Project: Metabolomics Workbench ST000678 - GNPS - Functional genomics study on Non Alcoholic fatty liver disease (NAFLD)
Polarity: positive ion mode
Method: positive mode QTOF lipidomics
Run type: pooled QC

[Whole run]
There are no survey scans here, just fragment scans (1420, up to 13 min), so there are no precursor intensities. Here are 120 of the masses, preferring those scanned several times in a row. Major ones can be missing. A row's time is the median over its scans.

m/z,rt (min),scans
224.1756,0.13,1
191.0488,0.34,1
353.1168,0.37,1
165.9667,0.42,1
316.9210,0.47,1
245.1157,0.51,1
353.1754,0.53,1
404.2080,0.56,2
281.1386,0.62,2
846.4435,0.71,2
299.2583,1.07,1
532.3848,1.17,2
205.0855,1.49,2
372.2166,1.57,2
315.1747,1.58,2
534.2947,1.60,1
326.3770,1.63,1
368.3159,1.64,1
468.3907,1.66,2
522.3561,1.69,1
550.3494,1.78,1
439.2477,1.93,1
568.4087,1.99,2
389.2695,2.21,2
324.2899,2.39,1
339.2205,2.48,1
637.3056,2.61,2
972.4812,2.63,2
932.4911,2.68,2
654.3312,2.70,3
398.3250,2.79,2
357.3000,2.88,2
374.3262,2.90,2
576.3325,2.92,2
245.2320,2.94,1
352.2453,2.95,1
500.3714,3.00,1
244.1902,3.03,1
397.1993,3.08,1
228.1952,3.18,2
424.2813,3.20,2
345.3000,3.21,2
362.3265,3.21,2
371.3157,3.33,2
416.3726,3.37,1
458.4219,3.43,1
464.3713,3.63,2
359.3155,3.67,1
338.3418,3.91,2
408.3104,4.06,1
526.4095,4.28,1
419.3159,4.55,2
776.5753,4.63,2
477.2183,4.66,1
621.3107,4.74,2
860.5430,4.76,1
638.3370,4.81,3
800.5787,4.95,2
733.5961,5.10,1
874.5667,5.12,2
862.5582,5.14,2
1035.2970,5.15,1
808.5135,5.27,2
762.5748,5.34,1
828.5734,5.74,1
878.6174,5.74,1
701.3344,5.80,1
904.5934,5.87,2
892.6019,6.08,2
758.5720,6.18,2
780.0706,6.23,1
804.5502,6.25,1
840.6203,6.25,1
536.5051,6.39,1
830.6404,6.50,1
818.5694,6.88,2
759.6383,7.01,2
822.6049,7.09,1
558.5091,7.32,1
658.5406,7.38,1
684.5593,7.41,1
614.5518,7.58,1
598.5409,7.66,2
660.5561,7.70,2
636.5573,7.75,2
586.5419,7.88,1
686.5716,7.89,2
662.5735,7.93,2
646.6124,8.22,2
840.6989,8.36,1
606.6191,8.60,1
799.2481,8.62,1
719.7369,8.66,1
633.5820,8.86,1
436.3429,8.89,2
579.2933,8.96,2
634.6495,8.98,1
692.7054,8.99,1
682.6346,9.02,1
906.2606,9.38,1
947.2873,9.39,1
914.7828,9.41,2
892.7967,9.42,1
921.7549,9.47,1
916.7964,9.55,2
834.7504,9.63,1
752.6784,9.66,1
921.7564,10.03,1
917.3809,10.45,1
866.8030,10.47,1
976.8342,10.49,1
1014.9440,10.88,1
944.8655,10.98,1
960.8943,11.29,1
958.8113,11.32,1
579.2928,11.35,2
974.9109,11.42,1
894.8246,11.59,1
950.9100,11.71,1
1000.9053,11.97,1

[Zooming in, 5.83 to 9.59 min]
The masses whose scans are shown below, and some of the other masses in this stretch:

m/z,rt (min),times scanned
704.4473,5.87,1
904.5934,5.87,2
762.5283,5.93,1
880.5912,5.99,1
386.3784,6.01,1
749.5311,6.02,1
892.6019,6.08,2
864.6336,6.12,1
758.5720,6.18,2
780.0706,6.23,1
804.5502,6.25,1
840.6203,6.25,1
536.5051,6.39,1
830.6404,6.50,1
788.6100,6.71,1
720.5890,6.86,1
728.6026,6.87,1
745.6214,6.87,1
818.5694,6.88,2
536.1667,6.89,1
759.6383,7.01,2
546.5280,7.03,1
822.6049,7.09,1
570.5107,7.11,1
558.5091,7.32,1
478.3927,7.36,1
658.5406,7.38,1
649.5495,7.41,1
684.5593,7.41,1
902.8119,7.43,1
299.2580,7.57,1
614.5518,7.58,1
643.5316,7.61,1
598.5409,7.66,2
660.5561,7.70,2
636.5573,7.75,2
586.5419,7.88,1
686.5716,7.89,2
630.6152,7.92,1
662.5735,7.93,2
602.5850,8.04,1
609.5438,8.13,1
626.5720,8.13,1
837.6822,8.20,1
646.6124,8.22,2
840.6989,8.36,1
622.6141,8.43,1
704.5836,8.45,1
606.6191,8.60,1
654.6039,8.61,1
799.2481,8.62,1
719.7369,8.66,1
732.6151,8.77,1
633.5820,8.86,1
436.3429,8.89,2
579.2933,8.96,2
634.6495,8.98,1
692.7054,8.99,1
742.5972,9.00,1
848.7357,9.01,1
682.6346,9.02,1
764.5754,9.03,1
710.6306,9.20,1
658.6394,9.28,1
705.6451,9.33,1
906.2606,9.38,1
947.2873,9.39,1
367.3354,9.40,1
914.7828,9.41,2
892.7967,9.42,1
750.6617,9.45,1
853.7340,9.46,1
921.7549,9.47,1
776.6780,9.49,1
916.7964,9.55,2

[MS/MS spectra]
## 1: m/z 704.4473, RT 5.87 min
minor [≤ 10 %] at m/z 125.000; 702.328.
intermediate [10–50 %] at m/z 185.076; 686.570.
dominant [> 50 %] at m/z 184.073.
Candidate ion formulas, none certain: C36H63N3NaO9+ 0.15. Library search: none.

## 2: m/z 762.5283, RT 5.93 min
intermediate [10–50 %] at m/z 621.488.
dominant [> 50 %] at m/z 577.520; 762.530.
Likely formula C40H76NO10P ([M+H]+, ion C40H77NO10P+). Likely class: Glycerophospholipids.
Assigned peaks: 762.530 = precursor; 577.520 = C37H69O4+ loss of C3H8NO6P

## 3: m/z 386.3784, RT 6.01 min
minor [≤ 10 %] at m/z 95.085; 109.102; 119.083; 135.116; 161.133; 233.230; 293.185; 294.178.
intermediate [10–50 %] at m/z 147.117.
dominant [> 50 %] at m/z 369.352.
Neutral losses: NH3 to 369.352. Candidate ion formulas, none certain: C27H48N+ 0.92. The first would be C27H47N as [M+H]+. Under C27H48N+: fragment formulas: 369.352 C27H45+, 161.133 C12H17+, 147.117 C11H15+. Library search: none.

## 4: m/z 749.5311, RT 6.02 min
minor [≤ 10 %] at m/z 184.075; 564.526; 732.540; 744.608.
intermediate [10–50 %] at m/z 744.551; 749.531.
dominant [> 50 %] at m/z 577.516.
Ion formula probably C40H78O10P+. Another ion of the same compound would help confirm this.

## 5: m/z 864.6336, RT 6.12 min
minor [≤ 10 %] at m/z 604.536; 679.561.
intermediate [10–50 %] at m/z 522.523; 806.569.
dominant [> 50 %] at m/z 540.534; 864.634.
Tentatively the lipid Hex2Cer 34:1;O2 (C46H87NO13, [M+H]+). What was isolated is the M+2 isotope of that ion.

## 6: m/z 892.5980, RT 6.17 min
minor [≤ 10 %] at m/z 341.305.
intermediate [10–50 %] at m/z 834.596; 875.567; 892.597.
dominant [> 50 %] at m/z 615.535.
Likely the lipid PI 37:3 (C46H83O13P, [M+NH4]+).
Assigned peaks: 892.597 = precursor; 875.567 = C46H84O13P+ loss of NH3; 615.535 = C40H71O4+

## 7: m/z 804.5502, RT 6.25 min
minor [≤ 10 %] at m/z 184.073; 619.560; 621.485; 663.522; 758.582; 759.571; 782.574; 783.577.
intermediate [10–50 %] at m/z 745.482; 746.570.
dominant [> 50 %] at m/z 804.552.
Ion formula probably C46H79NO8P+.

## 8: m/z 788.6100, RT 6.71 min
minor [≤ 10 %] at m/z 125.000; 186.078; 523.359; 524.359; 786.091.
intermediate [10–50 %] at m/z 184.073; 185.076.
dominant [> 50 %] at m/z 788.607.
Ion formula C44H85NO8P+; adduct and structure open. What was isolated is the M+2 isotope of that ion.

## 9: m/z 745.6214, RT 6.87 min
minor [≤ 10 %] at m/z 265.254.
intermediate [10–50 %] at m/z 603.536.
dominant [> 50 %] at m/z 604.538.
Ion formula probably C42H86N2O6P+.

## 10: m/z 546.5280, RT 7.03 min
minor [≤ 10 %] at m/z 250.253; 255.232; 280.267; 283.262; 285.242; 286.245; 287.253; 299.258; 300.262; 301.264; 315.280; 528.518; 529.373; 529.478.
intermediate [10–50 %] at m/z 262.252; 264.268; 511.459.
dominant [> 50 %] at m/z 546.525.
Ion formula C36H68NO2+; adduct and structure open.

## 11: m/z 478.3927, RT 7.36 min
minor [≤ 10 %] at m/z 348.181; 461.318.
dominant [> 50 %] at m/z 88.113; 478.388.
Ion formula probably C29H52NO4+. This scan alone may not settle the call.
Assigned peaks: 478.388 = precursor; 88.113 = C5H14N+

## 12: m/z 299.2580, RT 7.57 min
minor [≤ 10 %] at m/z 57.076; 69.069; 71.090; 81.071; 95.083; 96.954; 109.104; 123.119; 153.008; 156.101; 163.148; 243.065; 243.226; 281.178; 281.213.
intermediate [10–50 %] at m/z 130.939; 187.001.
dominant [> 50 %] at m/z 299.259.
By mass alone: 69.069 C5H9+. No confident formula. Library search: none.

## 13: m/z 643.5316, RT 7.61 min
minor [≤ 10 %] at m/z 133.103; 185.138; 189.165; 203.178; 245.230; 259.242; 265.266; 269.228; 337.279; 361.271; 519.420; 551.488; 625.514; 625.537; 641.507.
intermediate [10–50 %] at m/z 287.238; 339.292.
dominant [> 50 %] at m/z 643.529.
Ion formula C41H71O5+; adduct and structure open. Another ion of the same compound would help confirm this.

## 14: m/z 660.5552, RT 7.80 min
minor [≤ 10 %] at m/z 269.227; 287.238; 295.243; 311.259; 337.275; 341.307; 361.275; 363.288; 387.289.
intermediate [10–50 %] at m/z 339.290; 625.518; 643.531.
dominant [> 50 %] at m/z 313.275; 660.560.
[M+NH4]+ of DG 38:5, C41H70O5 (rule-based lipid annotation). Sum composition; the individual chains are not resolved.
Assigned peaks: 660.560 = precursor; 643.531 = C41H71O5+ loss of NH3; 625.518 = C41H69O4+ loss of H2O + NH3; 387.289 = C25H39O3+; 361.275 = C23H37O3+; 341.307 = C21H41O3+; 339.290 = C21H39O3+; 337.275 = C21H37O3+; 313.275 = C19H37O3+; 311.259 = C19H35O3+; 295.243 = C22H31+; 287.238 = C20H31O+

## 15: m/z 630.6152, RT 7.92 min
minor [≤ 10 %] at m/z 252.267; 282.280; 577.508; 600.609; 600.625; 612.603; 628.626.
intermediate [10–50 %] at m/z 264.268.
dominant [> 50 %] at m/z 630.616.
Neutral losses: H2O to 612.603. No confident formula. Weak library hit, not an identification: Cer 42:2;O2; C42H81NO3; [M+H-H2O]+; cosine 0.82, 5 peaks.

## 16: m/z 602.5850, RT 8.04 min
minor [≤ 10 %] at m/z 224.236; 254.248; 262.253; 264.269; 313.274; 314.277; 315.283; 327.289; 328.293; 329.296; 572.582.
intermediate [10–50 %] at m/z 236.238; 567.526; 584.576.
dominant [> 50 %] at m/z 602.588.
Tentatively the lipid Cer 40:2;O2 (C40H77NO3, [M+H-H2O]+).
Assigned peaks: 602.588 = precursor; 584.576 = C40H74NO+ loss of H2O; 264.269 = C18H34N+; 262.253 = C18H32N+; 254.248 = C16H32NO+; 236.238 = C16H30N+; 224.236 = C15H30N+

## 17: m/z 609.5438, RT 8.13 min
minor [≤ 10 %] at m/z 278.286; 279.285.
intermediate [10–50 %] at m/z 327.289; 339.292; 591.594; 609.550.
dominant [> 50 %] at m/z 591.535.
Ion formula probably C38H73O5+. This scan alone may not settle the call.
Assigned peaks: 609.550 = precursor; 591.535 = C38H71O4+ loss of H2O; 327.289 = C20H39O3+

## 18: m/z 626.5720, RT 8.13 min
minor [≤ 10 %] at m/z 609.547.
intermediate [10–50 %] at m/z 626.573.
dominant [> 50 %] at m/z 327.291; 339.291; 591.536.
DG 17:0_18:1, C38H72O5, [M+NH4]+; diacylglycerol by its class-specific fragments. Chain lengths come from the fragments; sn-positions and double-bond positions are open.
Assigned peaks: 626.573 = precursor; 609.547 = C38H73O5+ loss of NH3; 591.536 = C38H71O4+ loss of H2O + NH3; 339.291 = C21H39O3+; 327.291 = C20H39O3+

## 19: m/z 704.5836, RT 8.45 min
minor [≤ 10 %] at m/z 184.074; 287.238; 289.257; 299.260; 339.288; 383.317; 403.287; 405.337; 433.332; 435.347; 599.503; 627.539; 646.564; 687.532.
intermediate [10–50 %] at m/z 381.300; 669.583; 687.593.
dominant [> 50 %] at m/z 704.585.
Ion formula probably C43H78NO6+.
Assigned peaks: 704.585 = precursor; 599.503 = C39H67O4+ loss of C4H11NO2; 435.347 = C27H47O4+; 433.332 = C27H45O4+; 405.337 = C26H45O3+; 383.317 = C23H43O4+; 381.300 = C23H41O4+; 339.288 = C21H39O3+; 299.260 = C21H33N+•; 287.238 = C20H31O+

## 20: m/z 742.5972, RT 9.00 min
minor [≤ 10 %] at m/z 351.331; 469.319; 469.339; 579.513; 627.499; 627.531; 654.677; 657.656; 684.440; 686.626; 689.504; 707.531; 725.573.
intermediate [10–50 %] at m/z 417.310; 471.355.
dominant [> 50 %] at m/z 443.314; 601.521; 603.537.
Ion formula probably C46H80NO6+.
Assigned peaks: 725.573 = C46H77O6+ loss of NH3; 627.531 = C41H71O4+ loss of C5H9NO2; 627.499 = C40H67O5+ loss of C6H13NO; 601.521 = C39H69O4+ loss of C7H11NO2; 579.513 = C40H67O2+ loss of C6H13NO4; 443.314 = C28H43O4+

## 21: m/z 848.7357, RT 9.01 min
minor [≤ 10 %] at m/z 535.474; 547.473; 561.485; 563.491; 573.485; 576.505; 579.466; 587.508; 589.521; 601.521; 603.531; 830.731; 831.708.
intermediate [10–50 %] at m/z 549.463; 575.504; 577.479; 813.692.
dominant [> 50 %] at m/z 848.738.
Ion formula probably C52H98NO7+.
Assigned peaks: 848.738 = precursor; 831.708 = C52H95O7+ loss of NH3; 601.521 = C39H69O4+; 589.521 = C38H69O4+; 575.504 = C37H67O4+; 573.485 = C37H65O4+; 563.491 = C35H65NO4+•; 561.485 = C36H65O4+; 547.473 = C35H63O4+; 535.474 = C34H63O4+

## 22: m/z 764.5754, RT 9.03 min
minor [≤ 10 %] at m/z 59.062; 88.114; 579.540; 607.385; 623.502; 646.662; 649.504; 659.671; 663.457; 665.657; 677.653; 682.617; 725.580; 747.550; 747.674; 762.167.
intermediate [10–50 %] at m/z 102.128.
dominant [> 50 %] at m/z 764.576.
Neutral losses: NH3 to 747.550. By mass alone: 102.128 C6H16N+. No confident formula. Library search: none.

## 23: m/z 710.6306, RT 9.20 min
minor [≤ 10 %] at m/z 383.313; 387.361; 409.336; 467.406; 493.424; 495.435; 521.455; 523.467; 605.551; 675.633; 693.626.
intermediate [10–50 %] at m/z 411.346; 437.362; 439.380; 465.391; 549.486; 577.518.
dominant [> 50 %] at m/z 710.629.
triacylglycerol; TG 40:1; C43H80O6; [M+NH4]+. Only the total of carbons and double bonds is known.
Assigned peaks: 710.629 = precursor; 605.551 = C39H73O4+ loss of C4H11NO2; 577.518 = C37H69O4+ loss of C6H15NO2; 549.486 = C35H65O4+ loss of C8H19NO2; 521.455 = C33H61O4+ loss of C10H23NO2; 493.424 = C31H57O4+; 439.380 = C27H51O4+; 437.362 = C27H49O4+; 411.346 = C25H47O4+; 387.361 = C27H47O+

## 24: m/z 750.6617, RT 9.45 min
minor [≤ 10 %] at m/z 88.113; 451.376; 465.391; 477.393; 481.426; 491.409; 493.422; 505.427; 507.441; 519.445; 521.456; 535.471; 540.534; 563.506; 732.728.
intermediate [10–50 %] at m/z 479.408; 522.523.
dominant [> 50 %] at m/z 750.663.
Ion formula C46H88NO6+; adduct and structure open.
Assigned peaks: 750.663 = precursor; 563.506 = C36H67O4+ loss of C10H21NO2; 540.534 = C34H70NO3+; 535.471 = C34H63O4+; 522.523 = C34H68NO2+; 521.456 = C33H61O4+; 507.441 = C32H59O4+; 505.427 = C32H57O4+; 491.409 = C31H55O4+; 481.426 = C30H57O4+; 479.408 = C30H55O4+; 477.393 = C30H53O4+; 451.376 = C28H51O4+

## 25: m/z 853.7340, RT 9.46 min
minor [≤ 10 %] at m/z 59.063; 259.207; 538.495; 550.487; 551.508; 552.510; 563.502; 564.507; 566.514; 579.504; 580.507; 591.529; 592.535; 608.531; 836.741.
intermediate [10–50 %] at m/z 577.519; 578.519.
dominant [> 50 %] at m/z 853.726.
Ion formula probably C51H98NO8+. What was isolated is the M+1 isotope of that ion.

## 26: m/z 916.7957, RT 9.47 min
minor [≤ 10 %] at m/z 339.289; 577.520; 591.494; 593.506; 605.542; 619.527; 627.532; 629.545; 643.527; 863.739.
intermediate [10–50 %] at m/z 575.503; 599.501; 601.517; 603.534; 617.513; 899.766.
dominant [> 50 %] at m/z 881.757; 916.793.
Likely formula C57H102O7 ([M+NH4]+, ion C57H106NO7+).
Assigned peaks: 916.793 = precursor; 899.766 = C57H103O7+ loss of NH3; 881.757 = C57H101O6+ loss of H2O + NH3; 643.527 = C41H71O5+; 627.532 = C41H71O4+; 619.527 = C39H71O5+; 617.513 = C39H69O5+; 603.534 = C39H71O4+; 601.517 = C39H69O4+; 599.501 = C39H67O4+; 577.520 = C37H69O4+; 575.503 = C37H67O4+; 339.289 = C21H39O3+

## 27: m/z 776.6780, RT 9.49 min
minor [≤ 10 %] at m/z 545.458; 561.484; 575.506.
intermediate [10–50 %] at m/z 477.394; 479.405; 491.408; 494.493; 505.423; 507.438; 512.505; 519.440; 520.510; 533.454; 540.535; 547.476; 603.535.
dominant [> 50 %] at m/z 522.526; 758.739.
Ion formula C48H90NO6+; adduct and structure open.
Assigned peaks: 603.535 = C39H71O4+ loss of C9H19NO2; 575.506 = C37H67O4+; 545.458 = C35H61O4+; 540.535 = C34H70NO3+; 533.454 = C34H61O4+; 522.526 = C34H68NO2+; 520.510 = C34H66NO2+; 519.440 = C33H59O4+; 512.505 = C32H66NO3+; 505.423 = C32H57O4+; 494.493 = C32H64NO2+; 491.408 = C31H55O4+; 477.394 = C30H53O4+

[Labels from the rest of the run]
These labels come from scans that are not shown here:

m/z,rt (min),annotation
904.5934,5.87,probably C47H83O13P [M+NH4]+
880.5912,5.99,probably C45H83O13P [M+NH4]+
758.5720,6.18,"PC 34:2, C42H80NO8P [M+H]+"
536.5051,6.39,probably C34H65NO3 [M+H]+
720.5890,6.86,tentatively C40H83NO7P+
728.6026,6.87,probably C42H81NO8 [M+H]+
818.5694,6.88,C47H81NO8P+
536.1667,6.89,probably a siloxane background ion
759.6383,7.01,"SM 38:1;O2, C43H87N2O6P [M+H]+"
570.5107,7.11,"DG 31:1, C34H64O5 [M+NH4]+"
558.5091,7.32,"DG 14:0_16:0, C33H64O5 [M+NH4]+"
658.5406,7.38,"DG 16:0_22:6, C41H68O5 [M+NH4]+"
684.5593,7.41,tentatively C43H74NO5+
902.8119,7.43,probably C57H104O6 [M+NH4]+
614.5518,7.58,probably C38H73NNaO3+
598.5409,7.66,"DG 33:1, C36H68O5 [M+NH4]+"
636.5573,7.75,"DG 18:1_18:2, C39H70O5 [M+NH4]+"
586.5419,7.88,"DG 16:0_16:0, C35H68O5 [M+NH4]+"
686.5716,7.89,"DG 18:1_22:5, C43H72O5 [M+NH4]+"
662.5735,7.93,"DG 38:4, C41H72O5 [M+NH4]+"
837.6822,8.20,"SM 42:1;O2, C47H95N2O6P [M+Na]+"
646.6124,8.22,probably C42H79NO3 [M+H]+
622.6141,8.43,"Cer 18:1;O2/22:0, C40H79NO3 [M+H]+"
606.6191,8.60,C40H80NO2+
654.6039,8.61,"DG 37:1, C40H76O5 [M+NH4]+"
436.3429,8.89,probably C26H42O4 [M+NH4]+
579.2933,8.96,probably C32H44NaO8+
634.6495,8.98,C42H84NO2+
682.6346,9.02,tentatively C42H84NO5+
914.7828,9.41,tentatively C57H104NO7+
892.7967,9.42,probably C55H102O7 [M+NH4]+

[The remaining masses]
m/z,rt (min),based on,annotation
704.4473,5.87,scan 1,unknown
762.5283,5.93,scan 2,probably C40H76NO10P [M+H]+
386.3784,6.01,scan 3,unknown
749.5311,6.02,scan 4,tentatively C40H78O10P+
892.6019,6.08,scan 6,"likely PI 37:3, C46H83O13P [M+NH4]+"
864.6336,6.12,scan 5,perhaps an isotope peak of C46H88NO13+
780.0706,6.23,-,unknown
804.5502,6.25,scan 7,tentatively C46H79NO8P+
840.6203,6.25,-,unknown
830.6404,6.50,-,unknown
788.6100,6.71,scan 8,perhaps an isotope peak of C44H85NO8P+
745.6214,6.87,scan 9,tentatively C42H86N2O6P+
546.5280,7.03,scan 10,probably C36H68NO2+
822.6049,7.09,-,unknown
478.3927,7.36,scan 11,tentatively C29H52NO4+
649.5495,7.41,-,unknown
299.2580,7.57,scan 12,unknown
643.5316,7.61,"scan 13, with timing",probably [M+H]+ of the molecule that gives 660.5561 (DG 38:5)
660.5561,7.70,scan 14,"DG 38:5, C41H70O5 [M+NH4]+"
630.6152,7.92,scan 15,unknown
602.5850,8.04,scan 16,"tentatively Cer 40:2;O2, C40H77NO3 [M+H-H2O]+"
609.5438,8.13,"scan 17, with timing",probably [M+H]+ of the molecule that gives 626.5720 (DG 17:0_18:1)
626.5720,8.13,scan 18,"DG 17:0_18:1, C38H72O5 [M+NH4]+"
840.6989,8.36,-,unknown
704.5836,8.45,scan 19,tentatively C43H78NO6+
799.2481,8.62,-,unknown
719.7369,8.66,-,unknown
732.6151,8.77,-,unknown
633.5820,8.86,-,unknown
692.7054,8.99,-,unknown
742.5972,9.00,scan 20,tentatively C46H80NO6+
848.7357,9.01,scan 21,tentatively C52H98NO7+
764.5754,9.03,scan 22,unknown
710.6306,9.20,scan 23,"TG 40:1, C43H80O6 [M+NH4]+"
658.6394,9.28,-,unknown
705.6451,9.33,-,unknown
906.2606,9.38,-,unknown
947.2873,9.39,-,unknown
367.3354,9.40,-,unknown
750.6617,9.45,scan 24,C46H88NO6+
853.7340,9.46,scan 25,perhaps an isotope peak of C51H98NO8+
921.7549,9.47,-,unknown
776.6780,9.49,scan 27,C48H90NO6+
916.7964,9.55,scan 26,probably C57H102O7 [M+NH4]+

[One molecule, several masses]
- At 7.70 min, 2 masses probably come from one molecule, DG 38:5 (C41H70O5): 660.5561 [M+NH4]+ and 643.5316 [M+H]+.
- At 8.13 min, 2 masses probably come from one molecule, DG 17:0_18:1 (C38H72O5): 626.5720 [M+NH4]+ and 609.5438 [M+H]+.